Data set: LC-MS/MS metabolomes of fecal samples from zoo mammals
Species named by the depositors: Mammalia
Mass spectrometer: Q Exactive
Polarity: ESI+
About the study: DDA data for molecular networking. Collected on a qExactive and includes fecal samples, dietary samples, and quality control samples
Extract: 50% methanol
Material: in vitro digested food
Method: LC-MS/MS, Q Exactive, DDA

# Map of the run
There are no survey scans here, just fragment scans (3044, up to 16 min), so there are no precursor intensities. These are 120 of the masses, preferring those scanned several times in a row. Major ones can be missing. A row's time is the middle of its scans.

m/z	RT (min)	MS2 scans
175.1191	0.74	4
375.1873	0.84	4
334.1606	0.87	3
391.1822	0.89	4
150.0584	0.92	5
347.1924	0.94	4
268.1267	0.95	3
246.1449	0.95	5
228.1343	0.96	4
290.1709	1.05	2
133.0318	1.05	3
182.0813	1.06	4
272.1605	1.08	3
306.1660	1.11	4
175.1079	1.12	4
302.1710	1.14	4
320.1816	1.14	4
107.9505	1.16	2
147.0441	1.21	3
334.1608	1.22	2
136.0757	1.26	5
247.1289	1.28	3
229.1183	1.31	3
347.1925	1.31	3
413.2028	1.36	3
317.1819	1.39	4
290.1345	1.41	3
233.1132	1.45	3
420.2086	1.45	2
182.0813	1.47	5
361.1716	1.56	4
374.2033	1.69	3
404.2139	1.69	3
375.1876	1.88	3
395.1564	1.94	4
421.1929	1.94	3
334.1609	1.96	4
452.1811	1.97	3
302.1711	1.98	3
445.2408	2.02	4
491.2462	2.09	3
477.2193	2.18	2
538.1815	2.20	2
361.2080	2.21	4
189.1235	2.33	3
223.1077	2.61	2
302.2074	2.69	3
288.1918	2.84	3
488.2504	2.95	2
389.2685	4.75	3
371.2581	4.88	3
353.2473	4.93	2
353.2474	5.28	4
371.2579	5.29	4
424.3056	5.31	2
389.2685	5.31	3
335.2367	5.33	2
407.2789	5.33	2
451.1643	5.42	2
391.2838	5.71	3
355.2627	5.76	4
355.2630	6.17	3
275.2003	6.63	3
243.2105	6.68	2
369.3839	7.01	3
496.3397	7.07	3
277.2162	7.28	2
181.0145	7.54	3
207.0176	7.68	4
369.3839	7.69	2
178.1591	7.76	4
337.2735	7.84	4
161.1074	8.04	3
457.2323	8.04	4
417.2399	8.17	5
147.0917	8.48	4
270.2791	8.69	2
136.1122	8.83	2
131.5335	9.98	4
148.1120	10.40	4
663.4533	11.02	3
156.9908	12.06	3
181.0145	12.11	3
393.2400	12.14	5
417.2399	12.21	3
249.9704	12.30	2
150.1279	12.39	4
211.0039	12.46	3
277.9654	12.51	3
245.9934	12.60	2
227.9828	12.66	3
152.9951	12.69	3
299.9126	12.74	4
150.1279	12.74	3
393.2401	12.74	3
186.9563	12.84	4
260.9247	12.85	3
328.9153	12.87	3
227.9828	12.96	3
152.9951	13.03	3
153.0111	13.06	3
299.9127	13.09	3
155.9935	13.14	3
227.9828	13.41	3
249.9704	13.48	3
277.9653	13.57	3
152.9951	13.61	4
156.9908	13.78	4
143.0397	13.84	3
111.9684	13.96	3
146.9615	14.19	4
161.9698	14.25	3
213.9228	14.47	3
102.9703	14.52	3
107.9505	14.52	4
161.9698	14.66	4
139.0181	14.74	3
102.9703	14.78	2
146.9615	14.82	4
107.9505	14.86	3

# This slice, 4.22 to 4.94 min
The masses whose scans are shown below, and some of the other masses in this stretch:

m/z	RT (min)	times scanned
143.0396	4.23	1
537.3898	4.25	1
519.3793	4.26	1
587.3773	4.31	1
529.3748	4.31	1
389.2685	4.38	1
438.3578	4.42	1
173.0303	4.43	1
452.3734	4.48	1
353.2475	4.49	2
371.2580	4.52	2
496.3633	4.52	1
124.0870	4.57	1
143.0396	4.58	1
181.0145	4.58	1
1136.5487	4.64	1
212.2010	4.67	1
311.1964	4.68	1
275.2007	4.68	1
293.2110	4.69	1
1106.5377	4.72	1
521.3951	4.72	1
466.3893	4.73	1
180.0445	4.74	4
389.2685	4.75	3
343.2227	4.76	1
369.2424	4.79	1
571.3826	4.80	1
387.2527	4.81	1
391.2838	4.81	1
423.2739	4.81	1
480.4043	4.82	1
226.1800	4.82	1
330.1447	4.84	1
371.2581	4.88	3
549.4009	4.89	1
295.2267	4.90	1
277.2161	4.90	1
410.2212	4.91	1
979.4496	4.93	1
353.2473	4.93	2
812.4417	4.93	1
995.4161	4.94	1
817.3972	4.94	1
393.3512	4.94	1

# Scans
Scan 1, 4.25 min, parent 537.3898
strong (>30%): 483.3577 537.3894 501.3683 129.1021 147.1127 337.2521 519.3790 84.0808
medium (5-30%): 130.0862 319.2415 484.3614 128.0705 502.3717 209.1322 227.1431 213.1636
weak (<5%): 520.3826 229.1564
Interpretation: Level 2: Lys-CA | C30H52N2O6 | [M+H]+ | CC(CCC(=O)NC(CCCCN)C(=O)O)C1CCC2C3C(O)CC4CC(O)CCC4(C)C3CC(O)C12C

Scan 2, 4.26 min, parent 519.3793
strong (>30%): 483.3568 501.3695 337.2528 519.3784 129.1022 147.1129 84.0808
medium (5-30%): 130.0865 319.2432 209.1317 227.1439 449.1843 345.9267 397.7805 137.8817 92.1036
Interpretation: Appears at about the same time as scan 1, and the two masses fit one molecule, C30H52N2O6, as [M+H]+ there and [M+H-H2O]+ here. Neutral losses: H2O to 501.3695. [M+H-H2O]+ of C30H52N2O6; a weak lead is Lys-CA, CC(CCC(=O)NC(CCCCN)C(=O)O)C1CCC2C3C(O)CC4CC(O)CCC4(C)C3CC(O)C12C or something close to it. (p = 0.67). Likely class: Steroids and steroid derivatives.
Structure candidates, most likely first: Lys-CA, CC(CCC(=O)NC(CCCCN)C(=O)O)C1CCC2C3C(O)CC4CC(O)CCC4(C)C3CC(O)C12C as [M+H-H2O]+, p=22% | CC(CCC(=O)NC(CCCCN)C(=O)O)C12CCC3C4C(O)CC5CC(O)CCC5(C)C4CCC31C2 as [M+H]+, p=5% | Lys-bMCA, CC(CCC(=O)NC(CCCCN)C(=O)O)C1CCC2C3C(O)C(O)C4CC(O)CCC4(C)C3CCC12C as [M+H-H2O]+ (in silico), p=4% | not listed, p=69%

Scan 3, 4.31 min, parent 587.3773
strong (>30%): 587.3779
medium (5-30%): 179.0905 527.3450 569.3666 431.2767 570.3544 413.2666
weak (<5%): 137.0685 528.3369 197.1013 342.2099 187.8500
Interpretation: Likely formula C30H52N4O6 ([M+Na]+, ion C30H52N4NaO6+). (p = 0.97) Likely class: Steroids and steroid derivatives.

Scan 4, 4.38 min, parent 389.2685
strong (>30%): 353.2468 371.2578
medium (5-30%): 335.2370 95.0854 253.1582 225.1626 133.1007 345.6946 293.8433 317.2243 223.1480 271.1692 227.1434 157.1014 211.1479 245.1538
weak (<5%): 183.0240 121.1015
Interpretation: Level 3: related to the [M+H]+ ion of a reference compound, CC(CCC(=O)OCC=CCO)C1CCC2C3C(=O)CC4CC(O)CCC4(C)C3CC(O)C12C, with -C4H8O2 (-88.0524 Da). (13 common, 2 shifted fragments) Formula C24H36O4, [M+H]+. The scaffold is a hypothesis.

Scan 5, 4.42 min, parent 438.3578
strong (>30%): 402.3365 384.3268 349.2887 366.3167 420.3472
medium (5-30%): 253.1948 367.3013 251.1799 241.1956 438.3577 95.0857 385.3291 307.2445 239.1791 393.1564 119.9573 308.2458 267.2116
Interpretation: Likely formula C26H47NO4 ([M+H]+, ion C26H48NO4+). (p = 0.97). Likely class: Steroids and steroid derivatives.
Structure candidates for C26H47NO4 [M+H]+, most likely first: CC(CCC(O)CCN)C1CCC2C3C(O)CC4CC(O)CCC4(C)C3CC(O)C12C (in silico), p=7% | CC(N)C(O)CCC(C)C1CCC2C3C(O)CC4CC(O)CCC4(C)C3CC(O)C12C (in silico), p=5% | not listed, p=88%

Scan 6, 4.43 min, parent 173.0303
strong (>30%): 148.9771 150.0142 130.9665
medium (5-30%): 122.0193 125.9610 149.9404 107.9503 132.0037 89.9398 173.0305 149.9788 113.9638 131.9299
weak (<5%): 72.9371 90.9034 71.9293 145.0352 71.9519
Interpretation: Likely inorganic or metal-containing ion. (p = 0.80)

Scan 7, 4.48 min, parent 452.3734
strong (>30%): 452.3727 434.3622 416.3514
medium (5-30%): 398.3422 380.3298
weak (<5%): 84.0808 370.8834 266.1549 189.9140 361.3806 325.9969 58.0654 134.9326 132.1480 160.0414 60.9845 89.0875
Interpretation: Ion formula C27H50NO4+; adduct and structure open. (p = 1.00) Likely class: Steroids and steroid derivatives.

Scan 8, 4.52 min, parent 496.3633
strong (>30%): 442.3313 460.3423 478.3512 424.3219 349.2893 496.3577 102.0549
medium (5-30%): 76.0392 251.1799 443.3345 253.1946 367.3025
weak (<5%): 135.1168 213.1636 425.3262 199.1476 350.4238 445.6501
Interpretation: Likely formula C28H49NO6 ([M+H]+, ion C28H50NO6+). (p = 0.90) Likely class: Steroids and steroid derivatives.

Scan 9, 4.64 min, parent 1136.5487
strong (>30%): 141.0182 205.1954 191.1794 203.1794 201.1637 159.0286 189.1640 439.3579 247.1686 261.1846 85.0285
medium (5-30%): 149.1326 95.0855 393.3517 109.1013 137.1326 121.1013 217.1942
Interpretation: [M+NH4]+ of C53H82O25; probably Achyranthoside D, CC1(C)CCC2(C(=O)OC3OC(CO)C(O)C(O)C3O)CCC3(C)C(=CCC4C5(C)CCC(OC6OC(C(=O)O)C(O)C(OC(OCC(=O)O)C(O)C(=O)O)C6OC6OC(CO)C(O)C(O)C6O)C(C)(C)C5CCC43C)C2C1 or a near isomer. (p = 0.76).
Structure candidates for C53H82O25 [M+NH4]+, most likely first: Achyranthoside D, CC1(C)CCC2(C(=O)OC3OC(CO)C(O)C(O)C3O)CCC3(C)C(=CCC4C5(C)CCC(OC6OC(C(=O)O)C(O)C(OC(OCC(=O)O)C(O)C(=O)O)C6OC6OC(CO)C(O)C(O)C6O)C(C)(C)C5CCC43C)C2C1, p=47% | not listed, p=53%

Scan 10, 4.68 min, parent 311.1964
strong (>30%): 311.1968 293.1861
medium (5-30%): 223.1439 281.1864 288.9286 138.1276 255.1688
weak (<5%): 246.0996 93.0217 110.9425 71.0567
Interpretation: Neutral losses: H2O to 293.1861, CH2O to 281.1864. Likely formula C16H26N2O4 ([M+H]+, ion C16H27N2O4+). (p = 0.87)

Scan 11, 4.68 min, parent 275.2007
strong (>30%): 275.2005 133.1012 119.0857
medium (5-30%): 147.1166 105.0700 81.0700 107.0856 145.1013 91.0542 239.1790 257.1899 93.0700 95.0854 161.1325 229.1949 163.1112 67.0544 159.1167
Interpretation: Ion formula C18H27O2+; adduct and structure open. (p = 1.00) Likely class: Fatty Acyls.

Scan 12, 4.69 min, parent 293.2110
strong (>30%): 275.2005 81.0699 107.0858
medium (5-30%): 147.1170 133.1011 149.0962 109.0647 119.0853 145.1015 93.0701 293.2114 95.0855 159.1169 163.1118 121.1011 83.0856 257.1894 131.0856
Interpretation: Ion formula C18H29O3+; adduct and structure open. (p = 1.00).
Structure candidates for C18H28O3 [M+H]+, most likely first: FA 18:4+1O, CCC=CCC1C(=O)C=CC1CCCCCCCC(=O)O, p=10% | not listed, p=90%

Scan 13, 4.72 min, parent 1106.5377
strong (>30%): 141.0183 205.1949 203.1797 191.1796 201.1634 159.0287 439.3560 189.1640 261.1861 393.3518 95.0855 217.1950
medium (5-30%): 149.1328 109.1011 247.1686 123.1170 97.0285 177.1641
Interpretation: [M+NH4]+ of C52H80O24; a weak lead is CC1(C)CCC2(C(=O)OC3OC(CO)C(O)C(O)C3O)CCC3(C)C(=CCC4C5(C)CCC(OC6OC(C(=O)O)C(O)C(OC(OCC(=O)O)C(OC7OCC(O)C(O)C7O)C(=O)O)C6O)C(C)(C)C5CCC43C)C2C1 or something close to it. (p = 0.51).
Structure candidates for C52H80O24 [M+NH4]+, most likely first: CC1(C)CCC2(C(=O)OC3OC(CO)C(O)C(O)C3O)CCC3(C)C(=CCC4C5(C)CCC(OC6OC(C(=O)O)C(O)C(OC(OCC(=O)O)C(OC7OCC(O)C(O)C7O)C(=O)O)C6O)C(C)(C)C5CCC43C)C2C1, p=10% | not listed, p=90%

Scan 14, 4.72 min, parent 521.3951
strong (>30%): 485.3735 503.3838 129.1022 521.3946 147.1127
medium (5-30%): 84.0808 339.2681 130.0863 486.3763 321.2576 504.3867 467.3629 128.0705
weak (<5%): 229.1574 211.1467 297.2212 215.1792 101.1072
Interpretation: C30H52N2O5, seen as [M+H]+. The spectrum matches Lys-DCA, CC(CCC(=O)NC(CCCCN)C(=O)O)C1CCC2C3CCC4CC(O)CCC4(C)C3CC(O)C12C (MSI level 2). Could also be Lys-CDCA (CC(CCC(=O)NC(CCCCN)C(=O)O)C1CCC2C3C(O)CC4CC(O)CCC4(C)C3CCC12C).

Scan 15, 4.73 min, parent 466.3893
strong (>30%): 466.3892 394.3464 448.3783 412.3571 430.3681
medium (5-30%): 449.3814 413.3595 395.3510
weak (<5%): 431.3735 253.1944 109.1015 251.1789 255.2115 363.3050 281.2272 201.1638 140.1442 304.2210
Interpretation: Likely formula C28H51NO4 ([M+H]+, ion C28H52NO4+). (p = 0.98) Likely class: Steroids and steroid derivatives.

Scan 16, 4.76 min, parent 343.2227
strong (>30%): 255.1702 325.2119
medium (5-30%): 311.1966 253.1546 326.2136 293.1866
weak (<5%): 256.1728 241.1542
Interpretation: Likely formula C17H30N2O5 ([M+H]+, ion C17H31N2O5+). (p = 0.90).
Structure candidates for C17H30N2O5 [M+H]+, most likely first: CCCCC12CN3CC(C)(CN(C1)C3C(O)C(O)C(O)CO)C2=O, p=21% | not listed, p=79%

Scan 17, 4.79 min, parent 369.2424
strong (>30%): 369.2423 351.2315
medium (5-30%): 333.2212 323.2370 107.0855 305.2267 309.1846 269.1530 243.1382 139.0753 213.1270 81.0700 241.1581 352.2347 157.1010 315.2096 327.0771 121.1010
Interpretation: Ion formula C24H33O3+; adduct and structure open. (p = 0.99) Likely class: Steroids and steroid derivatives.

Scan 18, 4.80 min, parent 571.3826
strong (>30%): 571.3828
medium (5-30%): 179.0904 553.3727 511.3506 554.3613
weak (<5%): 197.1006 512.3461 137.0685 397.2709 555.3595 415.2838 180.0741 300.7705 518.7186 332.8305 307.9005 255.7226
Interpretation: Likely formula C30H52N4O5 ([M+Na]+, ion C30H52N4NaO5+). (p = 0.98). Likely class: Steroids and steroid derivatives.
Structure candidates for C30H52N4O5 [M+Na]+, most likely first: Arg-DCA, CC(CCC(=O)NC(CCCNC(=N)N)C(=O)O)C1CCC2C3CCC4CC(O)CCC4(C)C3CC(O)C12C, p=17% | Arg-UDCA, CC(CCC(=O)NC(CCCNC(=N)N)C(=O)O)C1CCC2C3C(O)CC4CC(O)CCC4(C)C3CCC12C, p=5% | CC(CCC(=O)NC(CCCN=C(N)N)C(=O)O)C1CCC2C3C(O)CC4CCCCC4(C)C3CC(O)C12C (in silico), p=3% | not listed, p=75%

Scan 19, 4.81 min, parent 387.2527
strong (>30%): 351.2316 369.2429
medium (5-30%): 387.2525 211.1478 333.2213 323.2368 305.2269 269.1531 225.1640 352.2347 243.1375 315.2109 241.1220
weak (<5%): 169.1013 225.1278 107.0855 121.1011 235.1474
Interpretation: Ion formula C24H35O4+; adduct and structure open. (p = 1.00) Likely class: Steroids and steroid derivatives.

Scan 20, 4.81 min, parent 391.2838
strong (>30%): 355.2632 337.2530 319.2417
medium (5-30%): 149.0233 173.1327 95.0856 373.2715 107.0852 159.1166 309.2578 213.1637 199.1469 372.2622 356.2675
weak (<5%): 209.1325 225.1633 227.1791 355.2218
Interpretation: Ion formula C24H39O4+; adduct and structure open. (p = 1.00) Likely class: Steroids and steroid derivatives.

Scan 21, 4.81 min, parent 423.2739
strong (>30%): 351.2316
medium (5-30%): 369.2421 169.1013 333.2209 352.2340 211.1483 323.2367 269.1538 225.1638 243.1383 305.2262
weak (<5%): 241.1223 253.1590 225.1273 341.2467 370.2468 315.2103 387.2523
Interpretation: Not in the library, but it fragments like 3alpha,6beta,7beta,12alpha-Tetrahydroxy-5beta-cholan-24-oic Acid (CC(CCC(=O)O)C1CCC2C3C(O)C(O)C4CC(O)CCC4(C)C3CC(O)C12C) offset by -2.0157 = -H2. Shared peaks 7, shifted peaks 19. That gives C24H38O6 ([M+H]+). Suggests two fewer hydrogens (one more ring or double bond). The scaffold is a hypothesis.

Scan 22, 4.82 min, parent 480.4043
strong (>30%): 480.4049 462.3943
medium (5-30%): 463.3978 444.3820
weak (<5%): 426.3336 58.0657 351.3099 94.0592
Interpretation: Neutral losses: H2O to 462.3943, 2 H2O to 444.3820. Best ion formula, uncertain: C29H54NO4+. (p = 0.65)

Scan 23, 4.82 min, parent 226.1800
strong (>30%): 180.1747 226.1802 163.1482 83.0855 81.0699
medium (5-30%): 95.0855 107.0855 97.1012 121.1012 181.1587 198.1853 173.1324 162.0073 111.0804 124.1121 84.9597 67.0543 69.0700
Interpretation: Ion formula C13H24NO2+; adduct and structure open. (p = 1.00).
Structure candidates, most likely first: 13-amino-13-oxotridecanoic acid, NC(=O)CCCCCCCCCCCC(=O)O as [M+H-H2O]+ (in silico), p=9% | azacyclotetradecane-2,14-dione, O=C1CCCCCCCCCCCC(=O)N1 as [M+H]+, p=3% | 12-(methylamino)-12-oxododecanoic acid, CNC(=O)CCCCCCCCCCC(=O)O as [M+H-H2O]+, p=3% | not listed, p=85%

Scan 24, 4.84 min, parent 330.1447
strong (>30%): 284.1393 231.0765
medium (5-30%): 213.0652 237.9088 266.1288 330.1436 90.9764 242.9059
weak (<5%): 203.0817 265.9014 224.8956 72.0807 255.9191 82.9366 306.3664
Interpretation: Likely formula C17H19N3O4 ([M+H]+, ion C17H20N3O4+). (p = 0.95).
Structure candidates for C17H19N3O4 [M+H]+, most likely first: Cc1cc(=O)c(C(=O)NC(C(=O)O)C(C)C)nn1-c1ccccc1 (in silico), p=17% | not listed, p=83%

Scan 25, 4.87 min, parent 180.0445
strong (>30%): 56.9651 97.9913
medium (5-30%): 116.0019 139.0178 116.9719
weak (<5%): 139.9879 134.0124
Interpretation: Probably not a sample metabolite as such: calcium adduct ion, CaC6H10N3O+. (p = 0.94)

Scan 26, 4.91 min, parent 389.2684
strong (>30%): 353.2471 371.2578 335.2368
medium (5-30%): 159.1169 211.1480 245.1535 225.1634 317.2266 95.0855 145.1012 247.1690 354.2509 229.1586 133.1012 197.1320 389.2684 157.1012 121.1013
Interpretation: Ion formula C24H37O4+; adduct and structure open. (p = 1.00) Likely class: Steroids and steroid derivatives.

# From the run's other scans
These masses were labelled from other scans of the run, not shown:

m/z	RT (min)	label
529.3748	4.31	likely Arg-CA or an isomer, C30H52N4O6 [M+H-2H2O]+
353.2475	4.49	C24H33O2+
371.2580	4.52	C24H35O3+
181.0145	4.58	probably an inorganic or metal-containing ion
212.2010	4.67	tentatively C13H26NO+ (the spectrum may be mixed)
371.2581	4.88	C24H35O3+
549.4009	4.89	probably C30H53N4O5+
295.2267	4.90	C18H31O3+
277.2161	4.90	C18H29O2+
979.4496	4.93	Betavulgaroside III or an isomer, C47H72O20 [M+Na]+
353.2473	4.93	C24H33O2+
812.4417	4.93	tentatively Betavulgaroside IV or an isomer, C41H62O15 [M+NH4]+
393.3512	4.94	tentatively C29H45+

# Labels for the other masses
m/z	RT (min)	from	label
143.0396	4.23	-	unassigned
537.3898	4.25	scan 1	putatively Lys-CA, C30H52N2O6 [M+H]+
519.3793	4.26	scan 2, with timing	probably [M+H-H2O]+ of the molecule that gives 537.3898 (putatively Lys-CA)
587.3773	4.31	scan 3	probably C30H52N4O6 [M+Na]+
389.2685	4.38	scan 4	probably C24H36O4 [M+H]+
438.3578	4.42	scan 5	probably C26H47NO4 [M+H]+
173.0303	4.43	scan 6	probably an inorganic or metal-containing ion
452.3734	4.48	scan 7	C27H50NO4+
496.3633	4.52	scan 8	probably C28H49NO6 [M+H]+
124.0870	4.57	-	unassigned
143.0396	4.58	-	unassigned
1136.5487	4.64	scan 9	likely Achyranthoside D or an isomer, C53H82O25 [M+NH4]+
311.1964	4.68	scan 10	probably C16H26N2O4 [M+H]+
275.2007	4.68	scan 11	C18H27O2+
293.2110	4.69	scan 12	C18H29O3+
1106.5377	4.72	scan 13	tentatively CC1(C)CCC2(C(=O)OC3OC(CO)C(O)C(O)C3O)CCC3(C)C(=CCC4C5(C)CCC(OC6OC(C(=O)O)C(O)C(OC(OCC(=O)O)C(OC7OCC(O)C(O)C7O)C(=O)O)C6O)C(C)(C)C5CCC43C)C2C1 or an isomer, C52H80O24 [M+NH4]+
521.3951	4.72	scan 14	putatively Lys-DCA or an isomer, C30H52N2O5 [M+H]+
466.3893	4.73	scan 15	probably C28H51NO4 [M+H]+
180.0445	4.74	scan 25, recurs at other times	probably a calcium adduct ion (perhaps background, or a peak's tail)
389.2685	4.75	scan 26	C24H37O4+
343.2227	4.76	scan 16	probably C17H30N2O5 [M+H]+
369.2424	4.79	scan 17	C24H33O3+
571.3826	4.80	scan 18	probably C30H52N4O5 [M+Na]+
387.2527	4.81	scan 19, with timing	probably [M+H-2H2O]+ of the molecule that gives 423.2739 (C24H38O6)
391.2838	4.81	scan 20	C24H39O4+
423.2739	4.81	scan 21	probably C24H38O6 [M+H]+
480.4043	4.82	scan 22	tentatively C29H54NO4+
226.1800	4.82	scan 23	C13H24NO2+
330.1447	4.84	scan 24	probably C17H19N3O4 [M+H]+
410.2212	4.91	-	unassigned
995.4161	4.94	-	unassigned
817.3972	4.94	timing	probably [M+Na]+ of the molecule that gives 812.4417 (tentatively Betavulgaroside IV or an isomer)

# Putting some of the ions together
- At 4.25 min, 2 masses probably come from one molecule, putatively Lys-CA (C30H52N2O6): 537.3898 [M+H]+ and 519.3793 [M+H-H2O]+.
- At 4.81 min, 2 masses probably come from one molecule, C24H38O6: 423.2739 [M+H]+ and 387.2527 [M+H-2H2O]+.
- At 4.93 min, 2 masses probably come from one molecule, tentatively Betavulgaroside IV or an isomer (C41H62O15): 812.4417 [M+NH4]+ and 817.3972 [M+Na]+.